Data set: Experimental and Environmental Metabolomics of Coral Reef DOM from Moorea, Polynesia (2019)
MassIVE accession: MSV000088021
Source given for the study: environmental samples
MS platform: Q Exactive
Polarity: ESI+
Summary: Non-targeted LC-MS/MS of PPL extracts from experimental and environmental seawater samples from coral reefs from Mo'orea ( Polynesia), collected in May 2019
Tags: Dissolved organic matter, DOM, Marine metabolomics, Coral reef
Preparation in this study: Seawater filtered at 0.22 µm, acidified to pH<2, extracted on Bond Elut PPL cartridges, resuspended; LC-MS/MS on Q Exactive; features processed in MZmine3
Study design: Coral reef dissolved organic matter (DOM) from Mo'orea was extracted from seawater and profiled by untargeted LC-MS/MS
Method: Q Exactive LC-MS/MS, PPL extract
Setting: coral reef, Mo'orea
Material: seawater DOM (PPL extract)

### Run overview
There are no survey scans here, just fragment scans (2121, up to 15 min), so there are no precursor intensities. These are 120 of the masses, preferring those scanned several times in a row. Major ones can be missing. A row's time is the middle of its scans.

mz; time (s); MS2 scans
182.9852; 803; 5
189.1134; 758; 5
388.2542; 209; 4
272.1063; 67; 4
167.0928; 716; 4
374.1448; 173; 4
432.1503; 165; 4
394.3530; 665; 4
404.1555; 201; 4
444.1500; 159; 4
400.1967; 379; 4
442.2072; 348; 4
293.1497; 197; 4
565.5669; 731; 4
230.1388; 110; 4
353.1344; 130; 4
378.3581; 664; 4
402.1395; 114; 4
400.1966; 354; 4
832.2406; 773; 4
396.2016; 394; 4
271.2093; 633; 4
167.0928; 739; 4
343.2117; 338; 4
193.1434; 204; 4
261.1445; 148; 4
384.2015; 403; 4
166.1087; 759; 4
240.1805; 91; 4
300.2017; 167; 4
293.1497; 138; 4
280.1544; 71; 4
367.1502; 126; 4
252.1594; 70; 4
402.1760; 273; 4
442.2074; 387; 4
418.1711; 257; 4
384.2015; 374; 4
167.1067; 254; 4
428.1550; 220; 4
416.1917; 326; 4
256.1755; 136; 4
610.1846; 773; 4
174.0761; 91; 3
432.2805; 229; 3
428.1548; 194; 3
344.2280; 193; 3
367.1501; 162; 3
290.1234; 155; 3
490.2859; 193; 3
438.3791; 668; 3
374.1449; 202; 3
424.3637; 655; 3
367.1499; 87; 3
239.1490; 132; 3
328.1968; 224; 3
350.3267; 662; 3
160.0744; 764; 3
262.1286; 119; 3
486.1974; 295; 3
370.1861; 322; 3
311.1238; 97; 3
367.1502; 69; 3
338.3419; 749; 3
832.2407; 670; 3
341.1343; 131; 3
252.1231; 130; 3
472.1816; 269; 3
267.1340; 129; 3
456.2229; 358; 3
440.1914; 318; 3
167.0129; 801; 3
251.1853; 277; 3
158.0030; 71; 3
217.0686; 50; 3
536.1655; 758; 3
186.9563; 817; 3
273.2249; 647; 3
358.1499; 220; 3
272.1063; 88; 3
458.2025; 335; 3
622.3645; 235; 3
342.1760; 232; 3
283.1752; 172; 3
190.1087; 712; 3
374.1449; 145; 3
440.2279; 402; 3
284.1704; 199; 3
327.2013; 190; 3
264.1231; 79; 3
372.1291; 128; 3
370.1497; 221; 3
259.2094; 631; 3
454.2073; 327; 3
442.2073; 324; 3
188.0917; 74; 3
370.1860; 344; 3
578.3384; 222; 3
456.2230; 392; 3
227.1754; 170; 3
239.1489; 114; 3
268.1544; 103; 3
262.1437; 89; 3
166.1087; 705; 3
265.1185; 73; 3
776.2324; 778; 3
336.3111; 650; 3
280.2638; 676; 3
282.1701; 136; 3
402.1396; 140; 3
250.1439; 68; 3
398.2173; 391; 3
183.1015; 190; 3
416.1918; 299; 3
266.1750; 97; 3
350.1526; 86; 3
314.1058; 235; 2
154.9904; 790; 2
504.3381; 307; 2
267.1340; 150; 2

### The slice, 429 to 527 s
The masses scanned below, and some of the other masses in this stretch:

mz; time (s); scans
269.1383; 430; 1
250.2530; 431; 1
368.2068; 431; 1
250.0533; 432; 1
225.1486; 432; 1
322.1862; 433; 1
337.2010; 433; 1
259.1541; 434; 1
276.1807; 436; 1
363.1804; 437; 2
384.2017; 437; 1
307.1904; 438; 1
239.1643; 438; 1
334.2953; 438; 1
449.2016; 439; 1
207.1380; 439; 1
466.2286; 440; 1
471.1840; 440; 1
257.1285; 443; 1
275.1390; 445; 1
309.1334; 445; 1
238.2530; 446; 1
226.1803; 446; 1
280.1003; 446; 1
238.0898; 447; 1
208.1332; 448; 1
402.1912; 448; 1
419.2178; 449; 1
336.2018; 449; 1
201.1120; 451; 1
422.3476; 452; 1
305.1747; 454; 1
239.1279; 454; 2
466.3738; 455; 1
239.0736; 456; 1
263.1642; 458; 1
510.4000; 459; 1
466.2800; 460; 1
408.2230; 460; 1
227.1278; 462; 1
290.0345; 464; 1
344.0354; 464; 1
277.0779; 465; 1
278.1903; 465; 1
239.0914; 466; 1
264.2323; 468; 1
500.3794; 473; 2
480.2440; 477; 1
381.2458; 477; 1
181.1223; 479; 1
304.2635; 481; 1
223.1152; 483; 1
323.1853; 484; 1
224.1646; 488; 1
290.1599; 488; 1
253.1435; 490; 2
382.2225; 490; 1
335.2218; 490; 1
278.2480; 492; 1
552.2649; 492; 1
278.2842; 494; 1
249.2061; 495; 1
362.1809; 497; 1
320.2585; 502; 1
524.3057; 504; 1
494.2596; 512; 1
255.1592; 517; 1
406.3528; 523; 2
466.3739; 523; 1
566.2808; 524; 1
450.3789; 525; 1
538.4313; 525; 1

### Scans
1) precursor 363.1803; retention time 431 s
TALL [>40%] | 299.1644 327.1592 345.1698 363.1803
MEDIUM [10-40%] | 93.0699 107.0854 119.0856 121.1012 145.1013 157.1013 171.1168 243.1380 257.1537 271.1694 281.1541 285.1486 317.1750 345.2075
Ion C20H27O6+, likely [M+H]+ of C20H26O6; structure open. Estimated probability 0.92.
Fragment ions: 363.1803: C20H27O6+ precursor | 345.1698: C20H25O5+ loss of H2O | 327.1592: C20H23O4+ loss of 2 H2O | 317.1750: C19H25O4+ loss of CH2O2 | 299.1644: C19H23O3+ loss of CH2O2 + H2O | 285.1486: C18H21O3+ loss of C2H6O3 | 281.1541: C19H21O2+ | 271.1694: C18H23O2+ loss of C2H4O4 | 257.1537: C17H21O2+ | 243.1380: C16H19O2+ | 171.1168: C13H15+ | 157.1013: C12H13+ | 145.1013: C11H13+ | 121.1012: C9H13+ | 119.0856: C9H11+ | 107.0854: C8H11+ | 93.0699: C7H9+

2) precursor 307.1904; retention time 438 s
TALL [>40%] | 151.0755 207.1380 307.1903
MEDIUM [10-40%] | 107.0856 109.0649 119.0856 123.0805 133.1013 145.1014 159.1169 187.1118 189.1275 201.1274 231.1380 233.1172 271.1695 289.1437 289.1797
Ion formula C18H27O4+; adduct and structure open. Estimated probability 1.00.
Fragment ions: 307.1903: C18H27O4+ precursor | 289.1797: C18H25O3+ loss of H2O | 271.1695: C18H23O2+ loss of 2 H2O | 233.1172: C14H17O3+ loss of C4H10O | 231.1380: C15H19O2+ loss of C3H8O2 | 207.1380: C13H19O2+ | 201.1274: C14H17O+ | 189.1275: C13H17O+ | 187.1118: C13H15O+ | 159.1169: C12H15+ | 151.0755: C9H11O2+ | 145.1014: C11H13+ | 133.1013: C10H13+ | 123.0805: C8H11O+ | 119.0856: C9H11+ | 109.0649: C7H9O+ | 107.0856: C8H11+

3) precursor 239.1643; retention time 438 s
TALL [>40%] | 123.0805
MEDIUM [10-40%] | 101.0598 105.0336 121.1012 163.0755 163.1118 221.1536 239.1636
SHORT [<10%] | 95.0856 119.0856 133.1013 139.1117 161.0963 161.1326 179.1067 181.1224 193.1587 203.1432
Ion formula C14H23O3+; adduct and structure open. Estimated probability 1.00.
Fragment ions: 239.1636: C14H23O3+ precursor | 221.1536: C14H21O2+ loss of H2O | 203.1432: C14H19O+ loss of 2 H2O | 193.1587: C13H21O+ loss of CH2O2 | 181.1224: C11H17O2+ loss of C3H6O | 179.1067: C11H15O2+ loss of C3H8O | 163.1118: C11H15O+ loss of C3H8O2 | 161.1326: C12H17+ loss of C2H6O3 | 161.0963: C11H13O+ | 139.1117: C9H15O+ | 133.1013: C10H13+ | 123.0805: C8H11O+ | 121.1012: C9H13+ | 119.0856: C9H11+ | 105.0336: C7H5O+ | 101.0598: C5H9O2+ | 95.0856: C7H11+

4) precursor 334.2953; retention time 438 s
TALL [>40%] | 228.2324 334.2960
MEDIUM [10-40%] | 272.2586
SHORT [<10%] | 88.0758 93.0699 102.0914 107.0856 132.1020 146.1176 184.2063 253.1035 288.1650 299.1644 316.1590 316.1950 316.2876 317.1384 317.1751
Ion formula C18H40NO4+; adduct and structure open. Estimated probability 0.97.
Fragment ions: 334.2960: C18H40NO4+ precursor | 272.2586: C16H34NO2+ loss of C2H6O2 | 228.2324: C14H30NO+ | 146.1176: C7H16NO2+ | 132.1020: C6H14NO2+ | 102.0914: C5H12NO+ | 88.0758: C4H10NO+

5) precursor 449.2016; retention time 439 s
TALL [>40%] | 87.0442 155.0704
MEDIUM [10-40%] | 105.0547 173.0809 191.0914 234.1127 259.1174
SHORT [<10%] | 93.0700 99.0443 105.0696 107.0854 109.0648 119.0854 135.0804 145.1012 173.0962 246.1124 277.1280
Ion formula C20H33O11+; adduct and structure open. Estimated probability 0.98. Class: Carboxylic acids and derivatives.
Fragment ions: 277.1280: C12H21O7+ | 259.1174: C12H19O6+ | 191.0914: C8H15O5+ | 173.0962: C12H13O+ | 173.0809: C8H13O4+ | 155.0704: C8H11O3+ | 145.1012: C11H13+ | 135.0804: C9H11O+ | 119.0854: C9H11+ | 109.0648: C7H9O+ | 107.0854: C8H11+ | 105.0696: C8H9+ | 105.0547: C4H9O3+ | 99.0443: C5H7O2+ | 93.0700: C7H9+ | 87.0442: C4H7O2+

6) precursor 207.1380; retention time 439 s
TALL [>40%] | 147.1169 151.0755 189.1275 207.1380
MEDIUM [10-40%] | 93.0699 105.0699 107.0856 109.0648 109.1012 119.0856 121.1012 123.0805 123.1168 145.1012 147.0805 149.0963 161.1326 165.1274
Ion formula C13H19O2+; adduct and structure open. Estimated probability 1.00.
Fragment ions: 207.1380: C13H19O2+ precursor | 189.1275: C13H17O+ loss of H2O | 165.1274: C11H17O+ loss of C2H2O | 161.1326: C12H17+ loss of CH2O2 | 151.0755: C9H11O2+ loss of C4H8 | 149.0963: C10H13O+ loss of C3H6O | 147.1169: C11H15+ loss of C2H4O2 | 147.0805: C10H11O+ loss of C3H8O | 145.1012: C11H13+ loss of C2H6O2 | 123.1168: C9H15+ loss of C4H4O2 | 123.0805: C8H11O+ loss of C5H8O | 121.1012: C9H13+ loss of C4H6O2 | 119.0856: C9H11+ loss of C4H8O2 | 109.1012: C8H13+ loss of C5H6O2 | 109.0648: C7H9O+ loss of C6H10O | 107.0856: C8H11+ | 105.0699: C8H9+ | 93.0699: C7H9+

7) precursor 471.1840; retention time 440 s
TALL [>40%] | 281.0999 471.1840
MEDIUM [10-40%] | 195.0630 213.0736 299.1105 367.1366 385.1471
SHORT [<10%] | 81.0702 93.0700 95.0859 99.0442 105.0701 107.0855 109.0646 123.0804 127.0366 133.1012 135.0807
Likely CC(O)CC(=O)OC(C)CC(=O)OC(C)CC(=O)OC(C)CC(=O)OC(C)CC(=O)O (C20H32O11, [M+Na]+). Estimated probability 0.77. Class: Carboxylic acids and derivatives.
Candidates for C20H32O11 [M+Na]+, with the chance of each: CC(O)CC(=O)OC(C)CC(=O)OC(C)CC(=O)OC(C)CC(=O)OC(C)CC(=O)O 0.77 | other 0.23
Fragment ions: 471.1840: C20H32NaO11+ precursor | 385.1471: C16H26NaO9+ loss of C4H6O2 | 367.1366: C16H24NaO8+ | 299.1105: C12H20NaO7+ | 281.0999: C12H18NaO6+ | 213.0736: C8H14NaO5+ | 195.0630: C8H12NaO4+ | 127.0366: C4H8NaO3+ | 99.0442: C5H7O2+ | 81.0702: C6H9+

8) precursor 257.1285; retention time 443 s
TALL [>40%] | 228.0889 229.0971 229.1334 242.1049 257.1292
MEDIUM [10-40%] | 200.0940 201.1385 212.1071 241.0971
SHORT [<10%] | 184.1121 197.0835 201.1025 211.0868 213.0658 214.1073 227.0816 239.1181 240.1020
Ion formula C15H17N2O2+; adduct and structure open. Estimated probability 1.00.
Fragment ions: 257.1292: C15H17N2O2+ precursor | 242.1049: C14H14N2O2+• | 241.0971: C14H13N2O2+ loss of CH4 | 240.1020: C15H14NO2+ loss of NH3 | 239.1181: C15H15N2O+ loss of H2O | 229.1334: C14H17N2O+ loss of CO | 229.0971: C13H13N2O2+ loss of C2H4 | 228.0889: C13H12N2O2+• | 227.0816: C13H11N2O2+ loss of C2H6 | 213.0658: C12H9N2O2+ loss of C3H8 | 212.1071: C14H14NO+ loss of CH3NO | 211.0868: C13H11N2O+ loss of C2H6O | 201.1385: C13H17N2+ loss of C2O2 | 201.1025: C12H13N2O+ loss of C3H4O | 200.0940: C12H12N2O+• | 197.0835: C13H11NO+• | 184.1121: C13H14N+ loss of C2H3NO2

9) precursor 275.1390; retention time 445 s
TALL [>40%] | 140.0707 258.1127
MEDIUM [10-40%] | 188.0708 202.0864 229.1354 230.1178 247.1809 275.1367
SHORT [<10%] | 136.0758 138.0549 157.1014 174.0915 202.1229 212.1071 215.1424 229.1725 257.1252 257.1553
Ion formula C15H19N2O3+; adduct and structure open. Estimated probability 0.98.
Fragment ions: 275.1367: C15H19N2O3+ precursor | 258.1127: C15H16NO3+ loss of NH3 | 230.1178: C14H16NO2+ loss of CH3NO | 212.1071: C14H14NO+ loss of CH5NO2 | 202.1229: C13H16NO+ loss of C2H3NO2 | 202.0864: C12H12NO2+ loss of C3H7NO | 188.0708: C11H10NO2+ loss of C4H9NO | 157.1014: C12H13+ | 140.0707: C7H10NO2+ | 138.0549: C7H8NO2+ | 136.0758: C8H10NO+

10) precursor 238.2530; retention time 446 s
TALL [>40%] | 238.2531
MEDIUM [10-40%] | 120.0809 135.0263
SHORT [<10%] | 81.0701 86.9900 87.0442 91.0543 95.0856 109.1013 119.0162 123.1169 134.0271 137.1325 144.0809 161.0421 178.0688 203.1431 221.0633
Ion formula probably C16H32N+. The call may need more than this one scan.

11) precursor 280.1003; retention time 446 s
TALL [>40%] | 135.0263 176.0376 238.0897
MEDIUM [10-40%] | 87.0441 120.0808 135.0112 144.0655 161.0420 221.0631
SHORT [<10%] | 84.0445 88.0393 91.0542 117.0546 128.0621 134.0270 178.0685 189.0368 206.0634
Ion C14H18NO3S+, likely [M+H]+ of C14H17NO3S; structure open. Estimated probability 0.96. Class: Carboxylic acids and derivatives.
Fragment ions: 238.0897: C12H16NO2S+ loss of C2H2O | 221.0631: C12H13O2S+ loss of C2H5NO | 206.0634: C11H12NOS+ loss of C3H6O2 | 189.0368: C11H9OS+ loss of C3H9NO2 | 178.0685: C10H12NS+ | 176.0376: C6H10NO3S+ | 161.0420: C10H9S+ | 144.0655: C6H10NO3+ | 135.0263: C8H7S+ | 135.0112: C4H7O3S+ | 120.0808: C8H10N+ | 87.0441: C4H7O2+ | 84.0445: C4H6NO+

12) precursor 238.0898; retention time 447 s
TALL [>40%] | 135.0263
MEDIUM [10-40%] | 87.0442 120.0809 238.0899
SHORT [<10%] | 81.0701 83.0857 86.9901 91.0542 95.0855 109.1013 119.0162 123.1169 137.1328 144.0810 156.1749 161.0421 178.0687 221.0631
Ion formula C12H16NO2S+; adduct and structure open. Estimated probability 0.99. Class: Carboxylic acids and derivatives.
Fragment ions: 238.0899: C12H16NO2S+ precursor | 221.0631: C12H13O2S+ loss of NH3 | 178.0687: C10H12NS+ loss of C2H4O2 | 135.0263: C8H7S+ | 123.1169: C9H15+ | 120.0809: C8H10N+ | 119.0162: C4H7O2S+ | 109.1013: C8H13+ | 95.0855: C7H11+ | 91.0542: C7H7+ | 87.0442: C4H7O2+ | 81.0701: C6H9+

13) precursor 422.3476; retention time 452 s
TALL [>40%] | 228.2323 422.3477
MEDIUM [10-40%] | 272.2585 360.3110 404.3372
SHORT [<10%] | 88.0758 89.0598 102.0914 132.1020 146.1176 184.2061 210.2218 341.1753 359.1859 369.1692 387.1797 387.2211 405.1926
Ion C22H48NO6+, likely [M+H]+ of C22H47NO6; structure open. Estimated probability 0.75.
Fragment ions: 422.3477: C22H48NO6+ precursor | 404.3372: C22H46NO5+ loss of H2O | 360.3110: C20H42NO4+ loss of C2H6O2 | 272.2585: C16H34NO2+ | 228.2323: C14H30NO+ | 146.1176: C7H16NO2+ | 132.1020: C6H14NO2+ | 102.0914: C5H12NO+ | 88.0758: C4H10NO+

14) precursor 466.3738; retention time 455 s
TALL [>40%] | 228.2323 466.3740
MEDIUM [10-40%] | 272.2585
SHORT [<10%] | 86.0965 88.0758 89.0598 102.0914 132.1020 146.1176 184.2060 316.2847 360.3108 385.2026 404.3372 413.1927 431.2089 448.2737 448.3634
Ion formula probably C24H52NO7+. Estimated probability 0.51.
Fragment ions: 466.3740: C24H52NO7+ precursor | 448.3634: C24H50NO6+ loss of H2O | 404.3372: C22H46NO5+ loss of C2H6O2 | 360.3108: C20H42NO4+ | 316.2847: C18H38NO3+ | 272.2585: C16H34NO2+ | 228.2323: C14H30NO+ | 184.2060: C12H26N+ | 146.1176: C7H16NO2+ | 132.1020: C6H14NO2+ | 102.0914: C5H12NO+ | 88.0758: C4H10NO+ | 86.0965: C5H12N+

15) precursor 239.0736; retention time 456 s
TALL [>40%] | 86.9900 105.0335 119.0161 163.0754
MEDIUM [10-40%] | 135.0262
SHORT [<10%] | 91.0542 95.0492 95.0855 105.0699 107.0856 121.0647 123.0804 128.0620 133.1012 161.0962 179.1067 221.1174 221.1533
Ion C12H15O3S+, likely [M+H]+ of C12H14O3S; structure open. Estimated probability 0.81.
Fragment ions: 179.1067: C11H15O2+ loss of COS | 163.0754: C10H11O2+ loss of C2H4OS | 135.0262: C8H7S+ | 121.0647: C8H9O+ | 119.0161: C4H7O2S+ | 105.0699: C8H9+ | 105.0335: C7H5O+ | 91.0542: C7H7+ | 86.9900: C3H3OS+

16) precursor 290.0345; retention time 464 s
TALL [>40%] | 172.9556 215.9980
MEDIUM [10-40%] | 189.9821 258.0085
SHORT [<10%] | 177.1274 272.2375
Ion C12H14Cl2NO3+, likely [M+H]+ of C12H13Cl2NO3; structure open. Estimated probability 1.00. Class: Benzene and substituted derivatives.
Candidates for C12H13Cl2NO3 [M+H]+, with the chance of each: methyl 3-[(2,4-dichlorobenzoyl)amino]butanoate, COC(=O)CC(C)NC(=O)c1ccc(Cl)cc1Cl 0.11 | methyl 3-[(2,6-dichlorobenzoyl)amino]butanoate, COC(=O)CC(C)NC(=O)c1c(Cl)cccc1Cl 0.09 | other 0.80
Fragment ions: 258.0085: C11H10Cl2NO2+ loss of CH4O | 215.9980: C9H8Cl2NO+ loss of C3H6O2 | 189.9821: C7H6Cl2NO+ | 172.9556: C7H3Cl2O+

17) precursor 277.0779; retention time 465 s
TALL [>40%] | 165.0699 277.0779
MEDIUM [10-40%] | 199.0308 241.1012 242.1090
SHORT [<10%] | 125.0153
Ion formula C19H14Cl+; adduct and structure open. Estimated probability 0.97. Class: Triphenyl compounds.
Fragment ions: 277.0779: C19H14Cl+ precursor | 242.1090: C19H14+• | 241.1012: C19H13+ loss of HCl | 199.0308: C13H8Cl+ loss of C6H6 | 165.0699: C13H9+

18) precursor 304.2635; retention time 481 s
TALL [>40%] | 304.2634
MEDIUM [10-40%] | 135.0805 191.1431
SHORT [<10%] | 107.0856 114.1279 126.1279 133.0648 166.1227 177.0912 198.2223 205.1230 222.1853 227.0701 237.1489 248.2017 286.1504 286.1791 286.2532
Ion C20H34NO+, likely [M+H]+ of C20H33NO; structure open. Estimated probability 0.84.
Fragment ions: 304.2634: C20H34NO+ precursor | 286.2532: C20H32N+ loss of H2O | 248.2017: C16H26NO+ loss of C4H8 | 222.1853: C14H24NO+ loss of C6H10 | 198.2223: C13H28N+ | 191.1431: C13H19O+ | 166.1227: C10H16NO+ | 135.0805: C9H11O+ | 133.0648: C9H9O+ | 126.1279: C8H16N+ | 114.1279: C7H16N+ | 107.0856: C8H11+

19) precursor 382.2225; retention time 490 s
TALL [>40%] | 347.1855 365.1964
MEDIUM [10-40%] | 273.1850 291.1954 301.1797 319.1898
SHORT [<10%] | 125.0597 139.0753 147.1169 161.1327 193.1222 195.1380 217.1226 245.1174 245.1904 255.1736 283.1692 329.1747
Ion C20H32NO6+, likely [M+NH4]+ of C20H28O6; structure open. Estimated probability 1.00.
Fragment ions: 365.1964: C20H29O6+ loss of NH3 | 347.1855: C20H27O5+ loss of H2O + NH3 | 329.1747: C20H25O4+ loss of 2 H2O + NH3 | 319.1898: C19H27O4+ loss of CH5NO2 | 301.1797: C19H25O3+ | 291.1954: C18H27O3+ loss of C2H5NO3 | 283.1692: C19H23O2+ | 273.1850: C18H25O2+ | 255.1736: C18H23O+ | 245.1904: C17H25O+ | 217.1226: C14H17O2+ | 195.1380: C12H19O2+ | 193.1222: C12H17O2+ | 161.1327: C12H17+ | 147.1169: C11H15+ | 139.0753: C8H11O2+ | 125.0597: C7H9O2+

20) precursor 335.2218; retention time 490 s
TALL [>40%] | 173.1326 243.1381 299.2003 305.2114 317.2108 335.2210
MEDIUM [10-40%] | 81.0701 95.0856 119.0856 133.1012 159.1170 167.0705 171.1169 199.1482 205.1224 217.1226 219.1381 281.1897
Ion formula C20H31O4+; adduct and structure open. Estimated probability 1.00.
Fragment ions: 335.2210: C20H31O4+ precursor | 317.2108: C20H29O3+ loss of H2O | 305.2114: C19H29O3+ loss of CH2O | 299.2003: C20H27O2+ loss of 2 H2O | 281.1897: C20H25O+ loss of 3 H2O | 219.1381: C14H19O2+ | 217.1226: C14H17O2+ | 205.1224: C13H17O2+ | 199.1482: C15H19+ | 173.1326: C13H17+ | 171.1169: C13H15+ | 167.0705: C9H11O3+ | 159.1170: C12H15+ | 133.1012: C10H13+ | 119.0856: C9H11+ | 95.0856: C7H11+ | 81.0701: C6H9+

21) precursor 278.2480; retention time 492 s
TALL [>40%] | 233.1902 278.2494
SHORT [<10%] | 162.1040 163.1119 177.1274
Ion formula C18H32NO+; adduct and structure open. Estimated probability 1.00. Class: Benzene and substituted derivatives.
Fragment ions: 278.2494: C18H32NO+ precursor | 233.1902: C16H25O+ loss of C2H7N | 163.1119: C11H15O+

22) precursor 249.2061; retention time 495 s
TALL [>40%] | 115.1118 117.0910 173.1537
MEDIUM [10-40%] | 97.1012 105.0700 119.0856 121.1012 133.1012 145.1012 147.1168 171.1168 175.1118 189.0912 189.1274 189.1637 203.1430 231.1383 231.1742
Ion C13H29O4+, likely [M+H]+ of C13H28O4; structure open. Estimated probability 0.98. Class: Organooxygen compounds.
Fragment ions: 173.1537: C10H21O2+ loss of C3H8O2 | 147.1168: C11H15+ | 133.1012: C10H13+ | 121.1012: C9H13+ | 119.0856: C9H11+ | 117.0910: C6H13O2+ | 115.1118: C7H15O+ | 105.0700: C8H9+ | 97.1012: C7H13+

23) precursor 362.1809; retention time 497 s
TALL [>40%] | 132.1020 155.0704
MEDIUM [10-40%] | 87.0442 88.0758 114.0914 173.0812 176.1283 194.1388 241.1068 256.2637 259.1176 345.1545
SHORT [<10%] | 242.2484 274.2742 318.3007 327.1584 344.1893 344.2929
Ion formula C16H28NO8+; adduct and structure open. Estimated probability 1.00.
Fragment ions: 345.1545: C16H25O8+ loss of NH3 | 259.1176: C12H19O6+ | 241.1068: C12H17O5+ | 194.1388: C8H20NO4+ | 176.1283: C8H18NO3+ | 173.0812: C8H13O4+ | 155.0704: C8H11O3+ | 87.0442: C4H7O2+

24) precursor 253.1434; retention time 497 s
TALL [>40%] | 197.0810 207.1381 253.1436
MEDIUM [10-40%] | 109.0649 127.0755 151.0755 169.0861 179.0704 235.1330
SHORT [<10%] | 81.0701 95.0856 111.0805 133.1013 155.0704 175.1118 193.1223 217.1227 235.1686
Ion C14H21O4+, likely [M+H]+ of C14H20O4; structure open. Estimated probability 0.91.
Fragment ions: 253.1436: C14H21O4+ precursor | 235.1330: C14H19O3+ loss of H2O | 217.1227: C14H17O2+ loss of 2 H2O | 207.1381: C13H19O2+ loss of CH2O2 | 197.0810: C10H13O4+ loss of C4H8 | 193.1223: C12H17O2+ loss of C2H4O2 | 179.0704: C10H11O3+ loss of C4H10O | 175.1118: C12H15O+ loss of C2H6O3 | 169.0861: C9H13O3+ loss of C5H8O | 155.0704: C8H11O3+ loss of C6H10O | 151.0755: C9H11O2+ | 133.1013: C10H13+ | 127.0755: C7H11O2+ | 111.0805: C7H11O+ | 109.0649: C7H9O+ | 95.0856: C7H11+ | 81.0701: C6H9+

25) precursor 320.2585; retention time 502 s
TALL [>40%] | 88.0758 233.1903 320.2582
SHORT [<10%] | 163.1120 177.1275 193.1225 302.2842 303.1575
Ion C20H34NO2+, likely [M+H]+ of C20H33NO2; structure open. Estimated probability 0.99. Class: Benzene and substituted derivatives.
Candidates for C20H33NO2 [M+H]+, with the chance of each: Cc1cc(C(C)(C)CC(C)(C)C)cc(CN2CCOCC2)c1O 0.13 | other 0.87
Fragment ions: 320.2582: C20H34NO2+ precursor | 233.1903: C16H25O+ loss of C4H9NO | 163.1120: C11H15O+ | 88.0758: C4H10NO+

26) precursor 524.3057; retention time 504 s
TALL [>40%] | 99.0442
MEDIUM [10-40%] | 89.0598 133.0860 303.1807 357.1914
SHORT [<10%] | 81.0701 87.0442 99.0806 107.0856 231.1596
Ion C24H46NO11+, likely [M+NH4]+ of C24H42O11; structure open. Estimated probability 0.97. Class: Organooxygen compounds.
Fragment ions: 303.1807: C15H27O6+ | 133.0860: C6H13O3+ | 99.0806: C6H11O+ | 99.0442: C5H7O2+ | 89.0598: C4H9O2+ | 87.0442: C4H7O2+ | 81.0701: C6H9+

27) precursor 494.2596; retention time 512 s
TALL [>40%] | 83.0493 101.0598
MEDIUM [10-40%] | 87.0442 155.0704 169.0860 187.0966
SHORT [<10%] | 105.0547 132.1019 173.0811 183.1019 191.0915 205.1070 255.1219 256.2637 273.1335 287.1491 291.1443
Ion formula C22H40NO11+; adduct and structure open. Estimated probability 0.99. Class: Carboxylic acids and derivatives.
Fragment ions: 273.1335: C13H21O6+ | 205.1070: C9H17O5+ | 187.0966: C9H15O4+ | 173.0811: C8H13O4+ | 169.0860: C9H13O3+ | 155.0704: C8H11O3+ | 105.0547: C4H9O3+ | 101.0598: C5H9O2+ | 87.0442: C4H7O2+ | 83.0493: C5H7O+

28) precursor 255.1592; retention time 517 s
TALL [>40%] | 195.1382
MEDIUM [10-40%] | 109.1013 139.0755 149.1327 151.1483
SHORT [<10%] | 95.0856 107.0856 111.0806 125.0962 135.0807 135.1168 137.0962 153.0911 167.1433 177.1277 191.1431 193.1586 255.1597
Ion formula C14H23O4+; adduct and structure open. Estimated probability 0.99.
Fragment ions: 255.1597: C14H23O4+ precursor | 195.1382: C12H19O2+ loss of C2H4O2 | 167.1433: C11H19O+ loss of C3H4O3 | 151.1483: C11H19+ | 149.1327: C11H17+ | 139.0755: C8H11O2+ | 137.0962: C9H13O+ | 135.0807: C9H11O+ | 125.0962: C8H13O+ | 111.0806: C7H11O+ | 109.1013: C8H13+ | 107.0856: C8H11+ | 95.0856: C7H11+

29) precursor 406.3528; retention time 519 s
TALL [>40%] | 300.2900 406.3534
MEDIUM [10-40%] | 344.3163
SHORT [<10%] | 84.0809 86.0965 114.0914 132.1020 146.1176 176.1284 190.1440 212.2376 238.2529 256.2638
Ion formula C22H48NO5+; adduct and structure open. Estimated probability 0.99. Class: Organonitrogen compounds.
Fragment ions: 406.3534: C22H48NO5+ precursor | 344.3163: C20H42NO3+ loss of C2H6O2 | 300.2900: C18H38NO2+ | 146.1176: C7H16NO2+ | 132.1020: C6H14NO2+

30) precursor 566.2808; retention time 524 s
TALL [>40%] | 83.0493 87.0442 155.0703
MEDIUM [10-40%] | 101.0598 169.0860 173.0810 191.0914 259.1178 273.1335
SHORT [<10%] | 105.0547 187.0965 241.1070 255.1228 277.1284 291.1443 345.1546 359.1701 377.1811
Ion C25H44NO13+, likely [M+NH4]+ of C25H40O13; structure open. Estimated probability 1.00. Class: Carboxylic acids and derivatives.
Fragment ions: 377.1811: C17H29O9+ | 359.1701: C17H27O8+ | 345.1546: C16H25O8+ | 291.1443: C13H23O7+ | 277.1284: C12H21O7+ | 273.1335: C13H21O6+ | 259.1178: C12H19O6+ | 255.1228: C13H19O5+ | 241.1070: C12H17O5+ | 191.0914: C8H15O5+ | 187.0965: C9H15O4+ | 173.0810: C8H13O4+ | 169.0860: C9H13O3+ | 155.0703: C8H11O3+ | 105.0547: C4H9O3+ | 101.0598: C5H9O2+ | 87.0442: C4H7O2+ | 83.0493: C5H7O+

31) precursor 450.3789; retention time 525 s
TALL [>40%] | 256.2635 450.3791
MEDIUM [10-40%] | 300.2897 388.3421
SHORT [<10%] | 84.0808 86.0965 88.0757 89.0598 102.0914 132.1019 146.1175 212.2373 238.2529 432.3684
Ion C24H52NO6+, likely [M+H]+ of C24H51NO6; structure open. Estimated probability 0.96.
Candidates for C24H51NO6 [M+H]+, with the chance of each: CCCCCCCCCCCCN(CCOCCOCCO)CCOCCOCCO 0.16 | CCCCCCCCCCCCN(CCOCCO)CCOCCOCCOCCO (in silico) 0.15 | other 0.69
Fragment ions: 450.3791: C24H52NO6+ precursor | 432.3684: C24H50NO5+ loss of H2O | 388.3421: C22H46NO4+ loss of C2H6O2 | 300.2897: C18H38NO2+ | 256.2635: C16H34NO+ | 146.1175: C7H16NO2+ | 132.1019: C6H14NO2+ | 102.0914: C5H12NO+ | 88.0757: C4H10NO+

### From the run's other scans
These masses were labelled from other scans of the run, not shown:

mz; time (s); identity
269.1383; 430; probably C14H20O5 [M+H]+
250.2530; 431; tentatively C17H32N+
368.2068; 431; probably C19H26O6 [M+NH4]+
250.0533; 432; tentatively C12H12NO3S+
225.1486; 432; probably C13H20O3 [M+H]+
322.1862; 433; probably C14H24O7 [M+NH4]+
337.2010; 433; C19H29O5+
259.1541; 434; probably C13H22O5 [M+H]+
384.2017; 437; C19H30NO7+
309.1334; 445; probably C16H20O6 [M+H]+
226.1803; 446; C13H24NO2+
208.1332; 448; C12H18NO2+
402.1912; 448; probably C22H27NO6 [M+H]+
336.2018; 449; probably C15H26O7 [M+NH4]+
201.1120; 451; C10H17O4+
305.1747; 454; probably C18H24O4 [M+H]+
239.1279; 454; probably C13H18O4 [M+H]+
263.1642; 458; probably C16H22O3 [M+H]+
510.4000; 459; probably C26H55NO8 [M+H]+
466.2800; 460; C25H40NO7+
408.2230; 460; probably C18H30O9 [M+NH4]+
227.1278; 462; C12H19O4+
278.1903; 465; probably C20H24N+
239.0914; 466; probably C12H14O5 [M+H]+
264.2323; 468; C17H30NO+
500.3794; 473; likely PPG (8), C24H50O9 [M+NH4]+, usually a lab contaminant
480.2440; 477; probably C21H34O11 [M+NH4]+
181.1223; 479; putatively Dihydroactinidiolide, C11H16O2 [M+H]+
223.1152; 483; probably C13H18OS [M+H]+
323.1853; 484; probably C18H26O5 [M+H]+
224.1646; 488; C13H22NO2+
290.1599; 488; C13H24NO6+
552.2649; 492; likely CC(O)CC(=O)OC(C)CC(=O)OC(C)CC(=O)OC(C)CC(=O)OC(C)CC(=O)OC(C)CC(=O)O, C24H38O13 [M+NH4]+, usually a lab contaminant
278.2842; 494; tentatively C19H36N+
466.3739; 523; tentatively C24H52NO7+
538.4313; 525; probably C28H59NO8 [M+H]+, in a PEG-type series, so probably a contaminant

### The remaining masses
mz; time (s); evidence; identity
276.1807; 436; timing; probably [M+NH4]+ of the molecule that gives 259.1541 (C13H22O5)
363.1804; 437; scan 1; probably C20H26O6 [M+H]+
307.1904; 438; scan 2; C18H27O4+
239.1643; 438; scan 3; C14H23O3+
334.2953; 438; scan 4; C18H40NO4+
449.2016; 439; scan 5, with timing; probably [M+H]+ of the molecule that gives 471.1840 (C20H32O11)
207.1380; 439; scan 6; C13H19O2+
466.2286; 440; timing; probably [M+NH4]+ of the molecule that gives 471.1840 (C20H32O11)
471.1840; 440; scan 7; likely CC(O)CC(=O)OC(C)CC(=O)OC(C)CC(=O)OC(C)CC(=O)OC(C)CC(=O)O, C20H32O11 [M+Na]+
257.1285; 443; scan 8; C15H17N2O2+
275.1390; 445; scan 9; C15H19N2O3+
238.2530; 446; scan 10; tentatively C16H32N+
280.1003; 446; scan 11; probably C14H17NO3S [M+H]+
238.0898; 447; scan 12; C12H16NO2S+
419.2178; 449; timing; probably [M+NH4]+ of the molecule that gives 402.1912 (C22H27NO6)
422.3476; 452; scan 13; probably C22H47NO6 [M+H]+
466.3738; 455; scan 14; tentatively C24H52NO7+
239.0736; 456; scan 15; probably C12H14O3S [M+H]+
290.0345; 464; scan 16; probably C12H13Cl2NO3 [M+H]+
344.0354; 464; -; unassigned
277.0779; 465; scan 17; C19H14Cl+
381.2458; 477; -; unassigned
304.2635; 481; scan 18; probably C20H33NO [M+H]+
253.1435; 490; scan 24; probably C14H20O4 [M+H]+
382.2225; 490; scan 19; probably C20H28O6 [M+NH4]+
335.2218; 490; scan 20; C20H31O4+
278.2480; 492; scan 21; C18H32NO+
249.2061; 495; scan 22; probably C13H28O4 [M+H]+
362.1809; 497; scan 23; C16H28NO8+
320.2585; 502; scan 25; probably C20H33NO2 [M+H]+
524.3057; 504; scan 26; probably C24H42O11 [M+NH4]+
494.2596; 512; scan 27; C22H40NO11+
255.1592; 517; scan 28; C14H23O4+
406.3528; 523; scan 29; C22H48NO5+, in a PEG-type series, so probably a contaminant
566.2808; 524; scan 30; probably C25H40O13 [M+NH4]+
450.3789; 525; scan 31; probably C24H51NO6 [M+H]+, in a PEG-type series, so probably a contaminant

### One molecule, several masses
- At 434 s, 2 masses probably come from one molecule, C13H22O5: 259.1541 [M+H]+ and 276.1807 [M+NH4]+.
- At 440 s, 3 masses probably come from one molecule, likely CC(O)CC(=O)OC(C)CC(=O)OC(C)CC(=O)OC(C)CC(=O)OC(C)CC(=O)O (C20H32O11): 471.1840 [M+Na]+, 449.2016 [M+H]+ and 466.2286 [M+NH4]+.
- At 448 s, 2 masses probably come from one molecule, C22H27NO6: 402.1912 [M+H]+ and 419.2178 [M+NH4]+.